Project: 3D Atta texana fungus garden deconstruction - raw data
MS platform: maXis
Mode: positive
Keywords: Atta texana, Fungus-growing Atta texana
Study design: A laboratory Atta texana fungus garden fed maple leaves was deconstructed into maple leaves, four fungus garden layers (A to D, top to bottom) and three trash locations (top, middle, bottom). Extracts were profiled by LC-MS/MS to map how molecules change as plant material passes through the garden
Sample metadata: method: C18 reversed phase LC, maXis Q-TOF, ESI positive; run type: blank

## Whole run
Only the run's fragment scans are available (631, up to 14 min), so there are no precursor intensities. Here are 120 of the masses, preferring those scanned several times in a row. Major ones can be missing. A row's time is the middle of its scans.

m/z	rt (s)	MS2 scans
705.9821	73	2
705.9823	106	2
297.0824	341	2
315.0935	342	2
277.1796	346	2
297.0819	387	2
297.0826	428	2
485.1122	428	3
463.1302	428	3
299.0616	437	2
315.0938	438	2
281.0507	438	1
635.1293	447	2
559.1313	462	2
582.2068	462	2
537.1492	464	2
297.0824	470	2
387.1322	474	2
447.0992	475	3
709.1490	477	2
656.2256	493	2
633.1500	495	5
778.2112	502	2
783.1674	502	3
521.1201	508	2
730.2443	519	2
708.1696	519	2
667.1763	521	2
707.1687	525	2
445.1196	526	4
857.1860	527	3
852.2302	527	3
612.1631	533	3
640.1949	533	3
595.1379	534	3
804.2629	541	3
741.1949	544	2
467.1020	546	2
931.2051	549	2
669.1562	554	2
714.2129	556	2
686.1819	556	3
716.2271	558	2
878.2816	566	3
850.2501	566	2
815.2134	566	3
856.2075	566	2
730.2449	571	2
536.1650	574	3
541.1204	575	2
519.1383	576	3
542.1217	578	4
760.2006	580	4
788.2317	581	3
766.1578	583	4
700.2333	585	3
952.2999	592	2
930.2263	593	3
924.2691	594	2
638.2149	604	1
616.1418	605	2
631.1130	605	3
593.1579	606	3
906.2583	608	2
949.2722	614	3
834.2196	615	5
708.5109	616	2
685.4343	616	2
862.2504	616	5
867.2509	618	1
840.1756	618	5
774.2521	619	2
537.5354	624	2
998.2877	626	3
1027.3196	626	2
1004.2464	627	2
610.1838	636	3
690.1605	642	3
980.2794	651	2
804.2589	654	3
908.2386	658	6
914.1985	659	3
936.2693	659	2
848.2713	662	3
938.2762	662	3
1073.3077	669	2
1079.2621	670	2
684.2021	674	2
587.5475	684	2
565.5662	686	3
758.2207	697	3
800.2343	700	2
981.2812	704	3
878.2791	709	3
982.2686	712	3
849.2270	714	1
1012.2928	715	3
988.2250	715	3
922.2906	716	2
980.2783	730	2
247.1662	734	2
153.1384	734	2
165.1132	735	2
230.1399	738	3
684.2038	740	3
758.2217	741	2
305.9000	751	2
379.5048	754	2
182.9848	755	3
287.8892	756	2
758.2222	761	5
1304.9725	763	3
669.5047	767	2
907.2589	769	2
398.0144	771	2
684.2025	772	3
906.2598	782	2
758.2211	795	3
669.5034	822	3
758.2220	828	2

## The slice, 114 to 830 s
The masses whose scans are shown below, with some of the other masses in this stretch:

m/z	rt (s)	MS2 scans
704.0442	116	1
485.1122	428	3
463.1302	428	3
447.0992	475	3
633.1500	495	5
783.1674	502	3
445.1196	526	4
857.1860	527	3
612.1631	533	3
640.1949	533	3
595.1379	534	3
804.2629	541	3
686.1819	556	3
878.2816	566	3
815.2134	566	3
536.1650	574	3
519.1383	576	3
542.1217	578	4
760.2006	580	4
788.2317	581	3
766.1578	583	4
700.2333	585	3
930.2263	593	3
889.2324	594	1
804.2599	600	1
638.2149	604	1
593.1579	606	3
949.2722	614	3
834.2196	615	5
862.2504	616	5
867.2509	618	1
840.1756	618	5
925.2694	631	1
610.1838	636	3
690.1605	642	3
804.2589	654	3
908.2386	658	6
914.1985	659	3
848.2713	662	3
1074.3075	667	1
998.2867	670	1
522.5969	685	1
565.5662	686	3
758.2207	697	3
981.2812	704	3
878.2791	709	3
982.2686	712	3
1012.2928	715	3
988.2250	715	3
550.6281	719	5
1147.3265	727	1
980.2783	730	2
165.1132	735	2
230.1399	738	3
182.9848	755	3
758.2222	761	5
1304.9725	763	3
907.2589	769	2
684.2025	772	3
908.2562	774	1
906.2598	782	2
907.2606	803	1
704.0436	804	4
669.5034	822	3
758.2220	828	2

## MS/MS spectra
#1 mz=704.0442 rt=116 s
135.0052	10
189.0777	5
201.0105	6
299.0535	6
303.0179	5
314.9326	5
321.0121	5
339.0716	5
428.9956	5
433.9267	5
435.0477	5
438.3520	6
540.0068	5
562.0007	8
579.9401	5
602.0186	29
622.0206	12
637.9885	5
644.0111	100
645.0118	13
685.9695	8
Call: Ion C19H22ClF3N3O20+; neutral C19H21ClF3N3O20, RDBE 9; structure open.
Annotated peaks: 135.0052 C5H2F3O+; 579.9401 C12H10ClF3NO20+; 644.0111 C18H18ClF3NO19+ (CH4N2O lost)

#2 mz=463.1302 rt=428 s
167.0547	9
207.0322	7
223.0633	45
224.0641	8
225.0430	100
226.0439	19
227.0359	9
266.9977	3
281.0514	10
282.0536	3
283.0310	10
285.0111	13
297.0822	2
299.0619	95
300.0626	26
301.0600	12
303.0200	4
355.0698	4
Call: Likely siloxane background ion.

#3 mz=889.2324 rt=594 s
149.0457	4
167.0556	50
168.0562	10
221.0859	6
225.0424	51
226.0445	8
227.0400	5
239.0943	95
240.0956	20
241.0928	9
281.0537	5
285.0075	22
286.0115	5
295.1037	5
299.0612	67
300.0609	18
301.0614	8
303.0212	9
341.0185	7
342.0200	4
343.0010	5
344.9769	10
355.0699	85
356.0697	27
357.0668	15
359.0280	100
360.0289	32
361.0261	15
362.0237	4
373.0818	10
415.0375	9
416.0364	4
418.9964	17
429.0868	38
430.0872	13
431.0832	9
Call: Likely siloxane background ion.

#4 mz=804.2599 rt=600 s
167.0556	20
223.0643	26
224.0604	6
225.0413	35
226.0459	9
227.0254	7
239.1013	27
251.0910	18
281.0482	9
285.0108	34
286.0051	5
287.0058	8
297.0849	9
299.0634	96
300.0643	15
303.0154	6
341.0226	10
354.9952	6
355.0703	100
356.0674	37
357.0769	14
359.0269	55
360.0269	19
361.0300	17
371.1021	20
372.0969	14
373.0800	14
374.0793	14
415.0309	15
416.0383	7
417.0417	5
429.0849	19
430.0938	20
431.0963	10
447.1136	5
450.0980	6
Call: Likely siloxane background ion.

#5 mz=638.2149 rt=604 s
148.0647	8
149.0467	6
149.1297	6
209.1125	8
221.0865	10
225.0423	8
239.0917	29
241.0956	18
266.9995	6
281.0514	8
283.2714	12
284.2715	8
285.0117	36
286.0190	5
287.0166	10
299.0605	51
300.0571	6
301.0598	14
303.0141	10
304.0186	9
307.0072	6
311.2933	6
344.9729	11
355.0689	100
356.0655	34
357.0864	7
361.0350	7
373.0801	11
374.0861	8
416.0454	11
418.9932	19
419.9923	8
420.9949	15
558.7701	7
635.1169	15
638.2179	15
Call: Likely siloxane background ion. This scan alone may not settle the call.

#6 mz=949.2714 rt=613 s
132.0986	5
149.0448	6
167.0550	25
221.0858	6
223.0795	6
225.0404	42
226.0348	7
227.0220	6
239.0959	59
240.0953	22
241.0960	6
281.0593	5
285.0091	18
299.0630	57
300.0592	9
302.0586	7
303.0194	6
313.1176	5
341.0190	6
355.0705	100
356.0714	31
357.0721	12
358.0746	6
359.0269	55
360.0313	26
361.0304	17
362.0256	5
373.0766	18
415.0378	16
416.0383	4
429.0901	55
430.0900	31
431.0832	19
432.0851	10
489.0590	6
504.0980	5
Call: Likely siloxane background ion.

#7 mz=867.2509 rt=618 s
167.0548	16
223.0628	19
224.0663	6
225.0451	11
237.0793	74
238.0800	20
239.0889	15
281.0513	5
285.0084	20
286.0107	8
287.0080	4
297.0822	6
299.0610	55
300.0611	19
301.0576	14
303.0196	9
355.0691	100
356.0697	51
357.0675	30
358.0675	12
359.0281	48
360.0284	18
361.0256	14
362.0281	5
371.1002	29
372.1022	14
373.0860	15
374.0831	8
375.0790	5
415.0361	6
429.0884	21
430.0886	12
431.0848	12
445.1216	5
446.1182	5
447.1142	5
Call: Likely siloxane background ion.

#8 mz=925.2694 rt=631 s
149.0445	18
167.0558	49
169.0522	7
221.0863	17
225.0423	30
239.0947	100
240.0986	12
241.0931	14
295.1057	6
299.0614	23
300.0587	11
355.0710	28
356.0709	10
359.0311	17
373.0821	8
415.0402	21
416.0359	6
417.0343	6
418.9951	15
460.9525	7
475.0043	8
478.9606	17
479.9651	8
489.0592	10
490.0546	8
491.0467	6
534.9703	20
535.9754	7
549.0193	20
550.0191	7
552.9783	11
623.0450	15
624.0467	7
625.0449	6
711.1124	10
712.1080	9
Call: Likely siloxane background ion.

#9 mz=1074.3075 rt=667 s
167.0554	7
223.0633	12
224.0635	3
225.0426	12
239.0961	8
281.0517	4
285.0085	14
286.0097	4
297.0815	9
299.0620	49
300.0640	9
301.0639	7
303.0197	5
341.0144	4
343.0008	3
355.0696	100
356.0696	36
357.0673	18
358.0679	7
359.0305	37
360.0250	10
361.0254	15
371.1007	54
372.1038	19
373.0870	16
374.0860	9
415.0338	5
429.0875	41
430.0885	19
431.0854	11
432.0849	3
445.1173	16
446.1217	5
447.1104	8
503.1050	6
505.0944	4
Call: Likely siloxane background ion.

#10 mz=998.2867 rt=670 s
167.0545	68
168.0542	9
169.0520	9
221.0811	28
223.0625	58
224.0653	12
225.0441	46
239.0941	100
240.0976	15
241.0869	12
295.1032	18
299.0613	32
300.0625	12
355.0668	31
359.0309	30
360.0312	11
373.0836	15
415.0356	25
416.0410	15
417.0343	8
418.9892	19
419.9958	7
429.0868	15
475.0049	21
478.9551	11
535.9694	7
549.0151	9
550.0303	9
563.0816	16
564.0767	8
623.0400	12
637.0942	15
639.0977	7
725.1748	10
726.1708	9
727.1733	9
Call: Likely siloxane background ion.

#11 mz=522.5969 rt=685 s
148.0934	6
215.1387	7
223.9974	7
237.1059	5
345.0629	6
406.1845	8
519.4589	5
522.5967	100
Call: Ion formula probably C36H76N+.

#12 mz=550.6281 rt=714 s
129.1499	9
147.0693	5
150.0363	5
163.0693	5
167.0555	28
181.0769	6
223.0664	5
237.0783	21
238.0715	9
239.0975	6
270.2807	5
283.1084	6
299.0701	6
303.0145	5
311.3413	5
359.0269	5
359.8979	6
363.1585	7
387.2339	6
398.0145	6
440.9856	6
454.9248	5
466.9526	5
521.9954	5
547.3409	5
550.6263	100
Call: Ion formula probably C38H80N+.

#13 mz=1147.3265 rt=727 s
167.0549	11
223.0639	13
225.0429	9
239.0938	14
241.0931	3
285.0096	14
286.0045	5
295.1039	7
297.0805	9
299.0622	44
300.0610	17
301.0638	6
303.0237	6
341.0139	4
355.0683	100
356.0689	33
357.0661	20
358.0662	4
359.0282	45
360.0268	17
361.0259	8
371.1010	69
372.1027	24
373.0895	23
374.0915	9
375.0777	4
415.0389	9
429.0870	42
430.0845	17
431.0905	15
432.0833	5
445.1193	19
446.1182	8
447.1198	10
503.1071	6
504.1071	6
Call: Likely siloxane background ion.

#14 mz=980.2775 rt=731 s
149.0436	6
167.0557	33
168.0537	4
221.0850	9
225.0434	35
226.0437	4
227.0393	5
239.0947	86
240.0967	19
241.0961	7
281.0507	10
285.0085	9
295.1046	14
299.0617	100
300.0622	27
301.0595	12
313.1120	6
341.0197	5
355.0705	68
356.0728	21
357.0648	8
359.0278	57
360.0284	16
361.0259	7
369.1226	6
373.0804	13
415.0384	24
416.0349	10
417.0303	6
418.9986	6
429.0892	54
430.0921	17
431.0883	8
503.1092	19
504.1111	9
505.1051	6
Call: Likely siloxane background ion.

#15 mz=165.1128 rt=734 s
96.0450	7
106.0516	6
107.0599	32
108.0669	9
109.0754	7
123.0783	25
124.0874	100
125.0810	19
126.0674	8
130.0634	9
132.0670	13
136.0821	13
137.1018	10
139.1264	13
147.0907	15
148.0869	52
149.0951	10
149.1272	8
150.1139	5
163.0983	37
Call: Composition C8H13N4+; not identified further.
Annotated peaks: 107.0599 C6H7N2+ (C2H6N2 lost); 109.0754 C6H9N2+ (C2H4N2 lost); 123.0783 C6H9N3+•; 124.0874 C6H10N3+ (C2H3N lost); 148.0869 C8H10N3+ (NH3 lost)

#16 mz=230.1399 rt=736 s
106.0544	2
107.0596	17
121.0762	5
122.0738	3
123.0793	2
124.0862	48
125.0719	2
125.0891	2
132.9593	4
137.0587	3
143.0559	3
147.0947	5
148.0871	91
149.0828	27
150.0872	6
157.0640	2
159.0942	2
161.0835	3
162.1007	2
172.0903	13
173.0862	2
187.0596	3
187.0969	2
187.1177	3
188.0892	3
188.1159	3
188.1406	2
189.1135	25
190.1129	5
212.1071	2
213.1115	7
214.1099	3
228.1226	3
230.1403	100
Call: Composition C12H16N5+; not identified further. Likely class: Diazines.
Annotated peaks: 107.0596 C6H7N2+; 121.0762 C7H9N2+; 124.0862 C6H10N3+; 148.0871 C8H10N3+ (C4H6N2 lost); 149.0828 C7H9N4+ (C5H7N lost); 189.1135 C10H13N4+ (C2H3N lost); 230.1403 C12H16N5+ precursor

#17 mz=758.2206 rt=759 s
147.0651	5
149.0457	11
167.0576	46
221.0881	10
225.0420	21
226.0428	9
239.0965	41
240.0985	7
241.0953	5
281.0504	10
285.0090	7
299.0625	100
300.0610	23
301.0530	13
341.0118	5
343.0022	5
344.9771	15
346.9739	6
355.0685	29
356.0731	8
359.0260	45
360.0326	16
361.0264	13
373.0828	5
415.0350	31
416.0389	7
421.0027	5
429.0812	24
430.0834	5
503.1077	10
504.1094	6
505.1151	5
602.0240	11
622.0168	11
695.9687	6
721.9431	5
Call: Likely siloxane background ion.

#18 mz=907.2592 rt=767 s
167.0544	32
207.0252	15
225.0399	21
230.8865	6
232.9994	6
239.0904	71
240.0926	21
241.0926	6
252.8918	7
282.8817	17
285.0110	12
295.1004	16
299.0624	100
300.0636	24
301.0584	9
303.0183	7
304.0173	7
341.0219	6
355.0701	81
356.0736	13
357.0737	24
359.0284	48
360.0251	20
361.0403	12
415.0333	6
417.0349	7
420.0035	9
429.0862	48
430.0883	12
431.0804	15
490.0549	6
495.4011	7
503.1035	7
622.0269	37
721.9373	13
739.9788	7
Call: Likely siloxane background ion.

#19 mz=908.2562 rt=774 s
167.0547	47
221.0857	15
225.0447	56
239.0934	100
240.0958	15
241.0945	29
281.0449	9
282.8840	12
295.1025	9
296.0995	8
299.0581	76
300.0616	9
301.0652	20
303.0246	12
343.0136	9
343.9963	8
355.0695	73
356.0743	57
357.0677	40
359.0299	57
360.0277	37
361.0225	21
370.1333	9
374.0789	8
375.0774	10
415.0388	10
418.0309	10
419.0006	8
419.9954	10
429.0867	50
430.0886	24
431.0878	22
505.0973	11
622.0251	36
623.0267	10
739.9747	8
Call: Likely siloxane background ion.

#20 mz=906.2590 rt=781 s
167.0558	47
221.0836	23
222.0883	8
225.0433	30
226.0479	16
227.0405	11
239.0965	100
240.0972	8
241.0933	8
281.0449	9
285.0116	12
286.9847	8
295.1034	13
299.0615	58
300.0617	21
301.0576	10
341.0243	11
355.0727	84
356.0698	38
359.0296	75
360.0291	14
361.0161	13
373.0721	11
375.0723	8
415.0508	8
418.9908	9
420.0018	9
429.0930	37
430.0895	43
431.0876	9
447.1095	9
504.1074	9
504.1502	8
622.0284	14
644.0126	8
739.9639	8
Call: Likely siloxane background ion.

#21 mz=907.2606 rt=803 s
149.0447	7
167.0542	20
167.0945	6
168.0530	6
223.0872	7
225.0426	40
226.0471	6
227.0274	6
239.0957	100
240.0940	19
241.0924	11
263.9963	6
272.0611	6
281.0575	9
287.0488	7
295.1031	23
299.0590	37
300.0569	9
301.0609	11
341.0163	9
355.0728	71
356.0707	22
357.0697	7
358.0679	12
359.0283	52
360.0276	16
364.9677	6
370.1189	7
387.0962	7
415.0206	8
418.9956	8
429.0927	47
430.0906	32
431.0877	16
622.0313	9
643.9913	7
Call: Likely siloxane background ion.

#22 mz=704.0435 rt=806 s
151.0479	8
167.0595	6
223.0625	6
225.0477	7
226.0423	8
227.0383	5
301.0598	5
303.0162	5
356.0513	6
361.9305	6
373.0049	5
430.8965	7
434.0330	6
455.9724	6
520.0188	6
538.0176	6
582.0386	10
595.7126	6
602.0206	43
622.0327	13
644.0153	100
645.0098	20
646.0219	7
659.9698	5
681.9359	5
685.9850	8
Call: Best formula C19H21ClF3N3O20 as [M+H]+; not identified further.
Annotated peaks: 151.0479 C5H6F3N2+; 167.0595 C11H7N2+; 223.0625 C11H12ClN2O+; 644.0153 C17H19ClF2N2O20+•; 645.0098 C16H18ClF2N3O20+•

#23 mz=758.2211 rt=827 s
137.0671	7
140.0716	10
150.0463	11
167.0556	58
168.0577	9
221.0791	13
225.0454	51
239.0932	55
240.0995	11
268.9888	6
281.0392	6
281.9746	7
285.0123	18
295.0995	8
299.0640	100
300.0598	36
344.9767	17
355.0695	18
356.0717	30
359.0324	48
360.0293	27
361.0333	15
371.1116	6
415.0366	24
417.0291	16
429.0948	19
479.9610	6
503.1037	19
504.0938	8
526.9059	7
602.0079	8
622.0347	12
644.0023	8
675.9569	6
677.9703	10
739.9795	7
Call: Likely siloxane background ion.

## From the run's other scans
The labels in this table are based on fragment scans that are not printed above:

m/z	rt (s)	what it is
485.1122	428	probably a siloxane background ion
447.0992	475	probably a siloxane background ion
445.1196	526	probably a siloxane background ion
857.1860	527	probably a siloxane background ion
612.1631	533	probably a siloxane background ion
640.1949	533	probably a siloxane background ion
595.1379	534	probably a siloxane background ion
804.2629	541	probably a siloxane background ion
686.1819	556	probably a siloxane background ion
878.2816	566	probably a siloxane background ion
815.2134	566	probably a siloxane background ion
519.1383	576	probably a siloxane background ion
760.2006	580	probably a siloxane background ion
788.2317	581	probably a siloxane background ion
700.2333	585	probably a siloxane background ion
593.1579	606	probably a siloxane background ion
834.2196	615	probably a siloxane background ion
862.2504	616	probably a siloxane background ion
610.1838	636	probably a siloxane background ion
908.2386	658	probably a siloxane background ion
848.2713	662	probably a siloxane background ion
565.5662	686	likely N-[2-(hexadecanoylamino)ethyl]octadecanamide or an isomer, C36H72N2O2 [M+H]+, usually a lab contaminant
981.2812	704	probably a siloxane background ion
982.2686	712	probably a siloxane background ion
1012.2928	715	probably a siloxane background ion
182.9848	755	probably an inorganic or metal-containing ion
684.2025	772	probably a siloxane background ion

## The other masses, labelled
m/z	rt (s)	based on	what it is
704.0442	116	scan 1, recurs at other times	C19H22ClF3N3O20+ (perhaps background, or a peak's tail)
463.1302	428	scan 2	probably a siloxane background ion
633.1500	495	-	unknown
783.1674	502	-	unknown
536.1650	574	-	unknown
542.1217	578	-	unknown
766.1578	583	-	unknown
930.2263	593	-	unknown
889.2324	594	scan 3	probably a siloxane background ion
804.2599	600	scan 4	probably a siloxane background ion
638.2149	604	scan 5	probably a siloxane background ion
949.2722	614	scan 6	probably a siloxane background ion
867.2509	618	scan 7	probably a siloxane background ion
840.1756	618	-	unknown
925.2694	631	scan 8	probably a siloxane background ion
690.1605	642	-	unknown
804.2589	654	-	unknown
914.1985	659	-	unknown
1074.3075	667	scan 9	probably a siloxane background ion
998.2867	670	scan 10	probably a siloxane background ion
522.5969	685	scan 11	tentatively C36H76N+
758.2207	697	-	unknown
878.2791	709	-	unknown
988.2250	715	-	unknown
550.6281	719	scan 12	tentatively C38H80N+
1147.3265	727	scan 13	probably a siloxane background ion
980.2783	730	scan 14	probably a siloxane background ion
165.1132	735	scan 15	C8H13N4+
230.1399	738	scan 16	C12H16N5+
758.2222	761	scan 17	probably a siloxane background ion
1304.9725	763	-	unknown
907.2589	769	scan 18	probably a siloxane background ion
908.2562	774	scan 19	probably a siloxane background ion
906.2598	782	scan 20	probably a siloxane background ion
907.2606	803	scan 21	probably a siloxane background ion
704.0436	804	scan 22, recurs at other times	probably C19H21ClF3N3O20 [M+H]+ (perhaps background, or a peak's tail)
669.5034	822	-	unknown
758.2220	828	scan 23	probably a siloxane background ion